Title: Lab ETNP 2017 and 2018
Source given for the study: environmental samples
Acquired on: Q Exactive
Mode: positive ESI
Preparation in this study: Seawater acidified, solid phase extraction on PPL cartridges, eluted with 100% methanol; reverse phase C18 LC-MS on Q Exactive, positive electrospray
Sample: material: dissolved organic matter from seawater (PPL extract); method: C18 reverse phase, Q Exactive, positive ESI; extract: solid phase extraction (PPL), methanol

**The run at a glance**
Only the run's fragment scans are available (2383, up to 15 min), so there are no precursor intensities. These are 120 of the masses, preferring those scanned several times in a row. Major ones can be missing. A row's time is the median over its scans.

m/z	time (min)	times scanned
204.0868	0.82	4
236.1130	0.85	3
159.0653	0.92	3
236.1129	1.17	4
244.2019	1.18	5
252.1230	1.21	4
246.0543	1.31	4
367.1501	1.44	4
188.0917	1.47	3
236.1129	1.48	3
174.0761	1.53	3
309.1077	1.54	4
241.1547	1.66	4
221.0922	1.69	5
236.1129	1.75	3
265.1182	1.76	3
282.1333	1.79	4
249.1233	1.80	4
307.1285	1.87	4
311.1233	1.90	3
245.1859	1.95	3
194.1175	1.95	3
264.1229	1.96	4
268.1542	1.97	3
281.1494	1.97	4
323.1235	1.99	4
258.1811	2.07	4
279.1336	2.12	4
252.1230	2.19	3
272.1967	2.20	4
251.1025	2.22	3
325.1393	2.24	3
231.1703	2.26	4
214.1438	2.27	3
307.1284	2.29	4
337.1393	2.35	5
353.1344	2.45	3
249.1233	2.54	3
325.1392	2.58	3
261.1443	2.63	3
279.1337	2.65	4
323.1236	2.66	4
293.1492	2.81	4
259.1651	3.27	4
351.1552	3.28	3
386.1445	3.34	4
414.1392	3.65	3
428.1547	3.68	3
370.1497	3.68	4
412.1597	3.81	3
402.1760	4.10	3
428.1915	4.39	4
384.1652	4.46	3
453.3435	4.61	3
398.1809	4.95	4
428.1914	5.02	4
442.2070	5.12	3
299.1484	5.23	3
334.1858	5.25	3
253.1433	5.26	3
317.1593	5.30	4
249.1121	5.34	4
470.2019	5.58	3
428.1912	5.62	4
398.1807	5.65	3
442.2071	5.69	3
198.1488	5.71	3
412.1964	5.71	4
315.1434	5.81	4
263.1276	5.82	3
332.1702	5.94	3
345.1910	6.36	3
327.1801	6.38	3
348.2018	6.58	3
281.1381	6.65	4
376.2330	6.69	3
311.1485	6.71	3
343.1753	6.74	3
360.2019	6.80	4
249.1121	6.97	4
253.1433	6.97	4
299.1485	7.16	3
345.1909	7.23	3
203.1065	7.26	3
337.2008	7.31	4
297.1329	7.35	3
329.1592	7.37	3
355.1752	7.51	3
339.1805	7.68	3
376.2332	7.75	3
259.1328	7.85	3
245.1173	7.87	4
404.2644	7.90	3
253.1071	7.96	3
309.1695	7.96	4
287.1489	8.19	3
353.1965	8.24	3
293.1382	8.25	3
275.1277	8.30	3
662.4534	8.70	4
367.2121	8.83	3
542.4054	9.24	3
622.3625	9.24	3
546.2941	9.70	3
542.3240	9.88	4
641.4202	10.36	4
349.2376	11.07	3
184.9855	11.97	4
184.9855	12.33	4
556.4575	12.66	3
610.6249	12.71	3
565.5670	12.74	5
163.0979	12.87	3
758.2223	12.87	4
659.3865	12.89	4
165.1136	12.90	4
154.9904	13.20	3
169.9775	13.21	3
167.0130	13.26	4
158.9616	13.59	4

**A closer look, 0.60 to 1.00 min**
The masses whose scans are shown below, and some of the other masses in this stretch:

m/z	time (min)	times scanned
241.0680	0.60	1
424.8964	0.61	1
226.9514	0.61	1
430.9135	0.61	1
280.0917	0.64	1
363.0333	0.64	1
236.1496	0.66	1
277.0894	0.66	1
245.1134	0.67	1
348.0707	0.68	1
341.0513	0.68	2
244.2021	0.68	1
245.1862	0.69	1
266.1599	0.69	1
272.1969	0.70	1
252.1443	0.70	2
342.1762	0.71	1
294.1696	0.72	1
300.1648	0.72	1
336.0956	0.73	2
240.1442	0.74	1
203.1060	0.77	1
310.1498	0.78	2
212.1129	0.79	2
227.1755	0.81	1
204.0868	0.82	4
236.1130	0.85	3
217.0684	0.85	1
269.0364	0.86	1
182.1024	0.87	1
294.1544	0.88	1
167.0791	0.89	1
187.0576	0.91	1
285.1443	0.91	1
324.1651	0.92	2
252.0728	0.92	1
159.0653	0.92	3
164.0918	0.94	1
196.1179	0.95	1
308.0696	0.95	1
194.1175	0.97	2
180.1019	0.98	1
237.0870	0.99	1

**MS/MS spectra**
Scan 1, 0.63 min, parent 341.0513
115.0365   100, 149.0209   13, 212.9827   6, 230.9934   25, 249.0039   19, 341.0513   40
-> Fragment formulas: 249.0039 C6H10NaO7S+, 115.0365 C3H8NaO3+. [M+Na]+ of C9H18O10S; probably O=S(=O)(O)CC1OC(OCC(O)CO)C(O)C(O)C1O or a near isomer. (p = 0.71) Class: Glycerolipids.

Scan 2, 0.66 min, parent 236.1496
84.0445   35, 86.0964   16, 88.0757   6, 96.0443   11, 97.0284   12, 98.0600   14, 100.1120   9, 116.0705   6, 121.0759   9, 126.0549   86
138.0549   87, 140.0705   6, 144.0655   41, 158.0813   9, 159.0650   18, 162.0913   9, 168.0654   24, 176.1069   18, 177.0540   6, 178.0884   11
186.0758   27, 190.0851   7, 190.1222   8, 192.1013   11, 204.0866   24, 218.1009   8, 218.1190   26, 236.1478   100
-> Low-mass fragments fit 121.0759 C7H9N2+, 116.0705 C5H10NO2+, 100.1120 C6H14N+, 88.0757 C4H10NO+, 86.0964 C5H12N+. Often a marker: 86.0964 (leucine or isoleucine immonium); isomers are possible.

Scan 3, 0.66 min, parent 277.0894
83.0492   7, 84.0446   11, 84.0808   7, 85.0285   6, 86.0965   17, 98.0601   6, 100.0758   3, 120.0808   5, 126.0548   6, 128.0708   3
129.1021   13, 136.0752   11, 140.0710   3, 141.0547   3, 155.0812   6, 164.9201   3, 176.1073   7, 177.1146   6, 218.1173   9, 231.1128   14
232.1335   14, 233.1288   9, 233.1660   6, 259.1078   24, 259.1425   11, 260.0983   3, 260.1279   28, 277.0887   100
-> Low-mass fragments fit 129.1021 C6H13N2O+, 86.0965 C5H12N+, 84.0808 C5H10N+, 84.0446 C4H6NO+, 83.0492 C5H7O+. Often a marker: 86.0965 (leucine or isoleucine immonium), 84.0808 (lysine or pipecolate immonium), 84.0446 (glutamate or glutamine fragment); isomers are possible.

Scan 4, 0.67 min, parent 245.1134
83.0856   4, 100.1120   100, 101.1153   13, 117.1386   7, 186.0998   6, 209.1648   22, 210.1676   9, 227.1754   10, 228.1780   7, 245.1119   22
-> [M+H]+ of C10H16N2O5, probably Palythine, COC1=C(NCC(=O)O)CC(O)(CO)CC1=N. (p = 0.71).
Ranked candidates for C10H16N2O5 [M+H]+: Palythine, COC1=C(NCC(=O)O)CC(O)(CO)CC1=N, p=0.71 | none of these, p=0.29

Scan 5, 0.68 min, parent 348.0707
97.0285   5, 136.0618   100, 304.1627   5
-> Peaks explained: 136.0618 C5H6N5+, 97.0285 C5H5O2+. [M+H]+ of C10H14N5O7P, probably adenosine 5'-monophosphate, Nc1ncnc2c1ncn2C1OC(COP(=O)(O)O)C(O)C1O. (p = 0.77). Class: Purine nucleotides.
Ranked candidates for C10H14N5O7P [M+H]+: adenosine 5'-monophosphate, Nc1ncnc2c1ncn2C1OC(COP(=O)(O)O)C(O)C1O, p=0.77 | 2'-Adenylic acid, Nc1ncnc2c1ncn2C1OC(CO)C(O)C1OP(=O)(O)O, p=0.05 | 3'-AMP, Nc1ncnc2c1ncn2C1OC(CO)C(OP(=O)(O)O)C1O, p=0.04 | 7-(5-O-phosphono-ribofuranosyl)-7H-purin-2-amine, N=c1nc2ncn(C3OC(COP(=O)(O)O)C(O)C3O)c2c[nH]1, p=0.03 | none of these, p=0.11

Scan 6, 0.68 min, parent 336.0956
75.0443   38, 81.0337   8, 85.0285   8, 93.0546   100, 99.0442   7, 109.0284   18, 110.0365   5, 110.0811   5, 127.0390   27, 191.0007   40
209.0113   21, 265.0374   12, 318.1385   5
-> Comes out with scan 1, and the two masses fit one molecule, C9H18O10S, as [M+Na]+ there and [M+NH4]+ here. Fragments: 191.0007 C6H7O5S+, 127.0390 C6H7O3+, 93.0546 C3H9O3+, 75.0443 C3H7O2+. [M+NH4]+ of C9H18O10S; a weak lead is O=S(=O)(O)CC1OC(OCC(O)CO)C(O)C(O)C1O or something close to it. (p = 0.67) Class: Glycerolipids.

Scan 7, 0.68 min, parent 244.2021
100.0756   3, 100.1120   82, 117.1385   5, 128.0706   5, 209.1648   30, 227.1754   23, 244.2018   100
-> Losses from the precursor: NH3 to 227.1754, H2O + NH3 to 209.1648. Fragments: 209.1648 C12H21N2O+, 100.1120 C6H14N+. Tentatively N'-(6-aminohexyl)hexanediamide, NCCCCCCNC(=O)CCCCC(N)=O (C12H25N3O2, [M+H]+). (p = 0.52).
Ranked candidates for C12H25N3O2 [M+H]+: N'-(6-aminohexyl)hexanediamide, NCCCCCCNC(=O)CCCCC(N)=O, p=0.52 | none of these, p=0.48

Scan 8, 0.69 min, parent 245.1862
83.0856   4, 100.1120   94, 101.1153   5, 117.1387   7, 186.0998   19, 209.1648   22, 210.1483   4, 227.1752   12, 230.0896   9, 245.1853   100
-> C12H25N2O3+; most likely C12H24N2O3 as [M+H]+. No structure assigned. (p = 0.95).
Ranked candidates for C12H24N2O3 [M+H]+: 6-(6-aminohexylamino)-6-oxohexanoic acid, NCCCCCCNC(=O)CCCCC(=O)O (in silico), p=0.22 | none of these, p=0.78

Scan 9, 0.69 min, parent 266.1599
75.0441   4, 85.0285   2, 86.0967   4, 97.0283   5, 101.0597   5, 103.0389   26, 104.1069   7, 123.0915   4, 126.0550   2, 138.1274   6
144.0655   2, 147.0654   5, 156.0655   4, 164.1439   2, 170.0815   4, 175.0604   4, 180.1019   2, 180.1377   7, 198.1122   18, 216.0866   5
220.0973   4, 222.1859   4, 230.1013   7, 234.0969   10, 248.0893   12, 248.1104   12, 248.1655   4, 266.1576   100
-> Losses from the precursor: C6H10O5 to 104.1069, C6H12O6 to 86.0967. Ion formula probably C11H24NO6+. This spectrum alone may not be enough to confirm it. (p = 0.56)

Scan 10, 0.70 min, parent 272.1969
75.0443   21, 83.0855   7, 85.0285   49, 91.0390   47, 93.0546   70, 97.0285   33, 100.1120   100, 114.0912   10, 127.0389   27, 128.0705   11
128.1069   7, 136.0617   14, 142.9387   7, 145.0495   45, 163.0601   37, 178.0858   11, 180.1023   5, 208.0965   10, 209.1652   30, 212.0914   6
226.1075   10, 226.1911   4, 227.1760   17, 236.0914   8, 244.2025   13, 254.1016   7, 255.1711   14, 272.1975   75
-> Peaks explained: 100.1120 C6H14N+, 93.0546 C3H9O3+, 91.0390 C3H7O3+, 85.0285 C4H5O2+. Formula C13H25N3O3 ([M+H]+), rings plus double bonds: 3. No structure assigned.

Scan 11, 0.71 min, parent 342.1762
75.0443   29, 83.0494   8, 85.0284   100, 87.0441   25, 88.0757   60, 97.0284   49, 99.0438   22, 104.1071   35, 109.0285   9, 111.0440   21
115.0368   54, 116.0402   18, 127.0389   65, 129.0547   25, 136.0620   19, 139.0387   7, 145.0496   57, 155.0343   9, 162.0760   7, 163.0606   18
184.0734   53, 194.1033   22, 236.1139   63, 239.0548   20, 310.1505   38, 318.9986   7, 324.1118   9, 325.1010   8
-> Losses from the precursor: CH4O to 310.1505. Low-mass fragments fit 127.0389 C6H7O3+, 104.1071 C5H14NO+, 97.0284 C5H5O2+, 88.0757 C4H10NO+, 85.0284 C4H5O2+. Often a marker: 104.1071 (choline); isomers are possible.

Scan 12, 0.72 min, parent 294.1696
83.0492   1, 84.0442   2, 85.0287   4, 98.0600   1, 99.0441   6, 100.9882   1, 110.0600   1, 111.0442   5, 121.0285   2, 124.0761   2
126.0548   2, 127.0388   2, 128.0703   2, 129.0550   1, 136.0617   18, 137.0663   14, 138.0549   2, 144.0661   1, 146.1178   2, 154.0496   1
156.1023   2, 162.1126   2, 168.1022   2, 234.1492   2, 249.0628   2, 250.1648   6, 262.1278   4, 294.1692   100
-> Losses from the precursor: C2H4O2 to 234.1492. The ion is C16H24NO4+. This scan alone may not settle the call.

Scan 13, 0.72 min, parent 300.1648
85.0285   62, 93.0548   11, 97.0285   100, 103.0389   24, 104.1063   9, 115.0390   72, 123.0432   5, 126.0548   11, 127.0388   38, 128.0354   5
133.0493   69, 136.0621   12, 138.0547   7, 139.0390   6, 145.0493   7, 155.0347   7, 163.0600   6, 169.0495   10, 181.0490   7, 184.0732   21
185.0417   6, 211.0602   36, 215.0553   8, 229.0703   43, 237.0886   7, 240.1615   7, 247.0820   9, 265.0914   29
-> Fragments: 133.0493 C5H9O4+, 127.0388 C6H7O3+, 115.0390 C5H7O3+, 103.0389 C4H7O3+, 97.0285 C5H5O2+, 85.0285 C4H5O2+. Ion formula probably C11H26NO8+. (p = 0.56)

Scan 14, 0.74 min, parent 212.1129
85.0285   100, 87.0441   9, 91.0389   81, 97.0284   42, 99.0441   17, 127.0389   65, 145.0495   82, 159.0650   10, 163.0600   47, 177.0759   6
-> [M+NH4]+ of C7H14O6; a weak lead is Methyl beta-galactoside, COC1OC(CO)C(O)C(O)C1O or something close to it. (p = 0.51) Class: Organooxygen compounds.

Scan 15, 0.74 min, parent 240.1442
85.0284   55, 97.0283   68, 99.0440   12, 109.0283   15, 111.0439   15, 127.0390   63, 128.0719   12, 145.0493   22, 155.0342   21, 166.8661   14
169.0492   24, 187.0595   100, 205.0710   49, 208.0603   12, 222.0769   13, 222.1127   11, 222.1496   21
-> Ion formula probably C9H22NO6+. This spectrum alone may not be enough to confirm it.

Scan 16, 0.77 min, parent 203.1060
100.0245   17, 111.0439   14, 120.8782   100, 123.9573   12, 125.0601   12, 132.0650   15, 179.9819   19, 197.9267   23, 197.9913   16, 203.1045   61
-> Losses from the precursor: C6H6 to 125.0601. Low-mass fragments fit 125.0601 C7H9O2+, 111.0439 C6H7O2+.

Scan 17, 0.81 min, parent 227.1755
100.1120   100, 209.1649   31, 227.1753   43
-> Peaks explained: 209.1649 C12H21N2O+, 100.1120 C6H14N+. The ion is C12H23N2O2+. (p = 1.00)

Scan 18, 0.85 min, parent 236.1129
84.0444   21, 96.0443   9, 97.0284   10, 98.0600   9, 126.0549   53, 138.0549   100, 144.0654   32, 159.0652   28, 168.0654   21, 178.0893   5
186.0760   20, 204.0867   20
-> Losses from the precursor: CH4O to 204.0867. [M+H]+ of C9H17NO6; probably Methyl 2-acetamido-2-deoxy-glucopyranoside, COC1OC(CO)C(O)C(O)C1NC(C)=O or a near isomer. (p = 0.77) Class: Organooxygen compounds.

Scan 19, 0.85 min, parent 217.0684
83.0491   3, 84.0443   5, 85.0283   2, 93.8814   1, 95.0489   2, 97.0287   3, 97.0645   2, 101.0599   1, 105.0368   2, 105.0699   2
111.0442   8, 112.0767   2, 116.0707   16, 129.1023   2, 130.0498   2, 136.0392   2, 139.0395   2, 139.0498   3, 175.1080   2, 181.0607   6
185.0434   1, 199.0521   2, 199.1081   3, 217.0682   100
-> Elutes with scan 14, and together they fit one molecule, C7H14O6, as [M+NH4]+ there and [M+Na]+ here. Without that clue: Low-mass fragments fit 139.0498 C6H7N2O2+, 105.0699 C8H9+, 97.0645 C6H9O+, 95.0489 C6H7O+, 84.0443 C4H6NO+. Often a marker: 84.0443 (glutamate or glutamine fragment); isomers are possible.

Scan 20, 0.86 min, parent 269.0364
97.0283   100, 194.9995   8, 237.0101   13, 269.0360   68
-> Losses from the precursor: CH4O to 237.0101. Tentative formulas, best first: C16H10ClO2+ 0.63; C15H10O3P+ 0.37.

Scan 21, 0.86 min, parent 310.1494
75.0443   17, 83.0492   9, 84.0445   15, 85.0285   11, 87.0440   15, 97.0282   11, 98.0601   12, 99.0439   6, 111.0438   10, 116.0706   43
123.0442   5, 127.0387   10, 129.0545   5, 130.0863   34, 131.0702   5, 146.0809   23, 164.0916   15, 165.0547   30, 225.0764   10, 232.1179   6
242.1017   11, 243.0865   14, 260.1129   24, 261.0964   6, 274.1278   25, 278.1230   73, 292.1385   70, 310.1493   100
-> The ion is C12H24NO8+. (p = 1.00)

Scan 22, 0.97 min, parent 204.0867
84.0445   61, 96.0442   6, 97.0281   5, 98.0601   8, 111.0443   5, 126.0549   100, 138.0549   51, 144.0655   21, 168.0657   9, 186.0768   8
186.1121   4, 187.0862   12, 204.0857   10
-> Assigned product ions: 168.0657 C8H10NO3+, 144.0655 C6H10NO3+, 138.0549 C7H8NO2+, 126.0549 C6H8NO2+, 98.0601 C5H8NO+, 84.0445 C4H6NO+. The ion is C8H14NO5+. (p = 1.00)

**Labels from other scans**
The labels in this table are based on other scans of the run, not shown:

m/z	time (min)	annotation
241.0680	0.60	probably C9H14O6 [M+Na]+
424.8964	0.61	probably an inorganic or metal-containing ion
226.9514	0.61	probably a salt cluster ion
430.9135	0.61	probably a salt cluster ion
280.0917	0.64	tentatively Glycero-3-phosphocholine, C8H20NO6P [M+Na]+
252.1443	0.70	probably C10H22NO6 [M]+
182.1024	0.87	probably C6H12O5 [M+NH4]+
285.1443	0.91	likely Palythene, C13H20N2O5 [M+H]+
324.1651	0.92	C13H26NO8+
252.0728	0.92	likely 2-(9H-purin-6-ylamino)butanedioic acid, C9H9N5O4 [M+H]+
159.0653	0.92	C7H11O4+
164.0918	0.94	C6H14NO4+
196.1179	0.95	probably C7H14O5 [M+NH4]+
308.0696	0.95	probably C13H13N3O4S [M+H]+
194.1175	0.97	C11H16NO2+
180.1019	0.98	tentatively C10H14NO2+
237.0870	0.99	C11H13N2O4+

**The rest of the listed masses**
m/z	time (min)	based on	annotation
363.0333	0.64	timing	probably [M+2Na-H]+ of the molecule that gives 341.0513 (likely O=S(=O)(O)CC1OC(OCC(O)CO)C(O)C(O)C1O or an isomer)
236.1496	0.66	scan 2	not assigned
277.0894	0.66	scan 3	not assigned
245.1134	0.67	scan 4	likely Palythine, C10H16N2O5 [M+H]+
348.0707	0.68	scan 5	likely adenosine 5'-monophosphate, C10H14N5O7P [M+H]+
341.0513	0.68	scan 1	likely O=S(=O)(O)CC1OC(OCC(O)CO)C(O)C(O)C1O or an isomer, C9H18O10S [M+Na]+
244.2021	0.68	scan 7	tentatively N'-(6-aminohexyl)hexanediamide, C12H25N3O2 [M+H]+, usually a lab contaminant
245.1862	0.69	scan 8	probably C12H24N2O3 [M+H]+
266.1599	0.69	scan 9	tentatively C11H24NO6+
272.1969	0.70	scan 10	probably C13H25N3O3 [M+H]+
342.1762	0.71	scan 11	not assigned
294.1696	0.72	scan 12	probably C16H24NO4+
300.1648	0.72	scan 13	tentatively C11H26NO8+
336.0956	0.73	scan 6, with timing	probably [M+NH4]+ of the molecule that gives 341.0513 (likely O=S(=O)(O)CC1OC(OCC(O)CO)C(O)C(O)C1O or an isomer)
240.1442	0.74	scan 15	tentatively C9H22NO6+
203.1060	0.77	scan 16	not assigned
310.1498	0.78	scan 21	C12H24NO8+
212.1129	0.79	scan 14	tentatively Methyl beta-galactoside or an isomer, C7H14O6 [M+NH4]+
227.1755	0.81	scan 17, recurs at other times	C12H23N2O2+ (perhaps background, or a peak's tail)
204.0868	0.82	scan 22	C8H14NO5+
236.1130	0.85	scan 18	likely Methyl 2-acetamido-2-deoxy-glucopyranoside or an isomer, C9H17NO6 [M+H]+
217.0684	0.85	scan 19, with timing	probably [M+Na]+ of the molecule that gives 212.1129 (tentatively Methyl beta-galactoside or an isomer)
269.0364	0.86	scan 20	not assigned
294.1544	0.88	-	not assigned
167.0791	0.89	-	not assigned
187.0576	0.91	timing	probably [M+Na]+ of the molecule that gives 182.1024 (C6H12O5)

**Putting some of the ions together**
- At 0.68 min, 3 masses probably come from one molecule, likely O=S(=O)(O)CC1OC(OCC(O)CO)C(O)C(O)C1O or an isomer (C9H18O10S): 341.0513 [M+Na]+, 336.0956 [M+NH4]+ and 363.0333 [M+2Na-H]+.
- At 0.79 min, 2 masses probably come from one molecule, tentatively Methyl beta-galactoside or an isomer (C7H14O6): 212.1129 [M+NH4]+ and 217.0684 [M+Na]+.
- At 0.87 min, 2 masses probably come from one molecule, C6H12O5: 182.1024 [M+NH4]+ and 187.0576 [M+Na]+.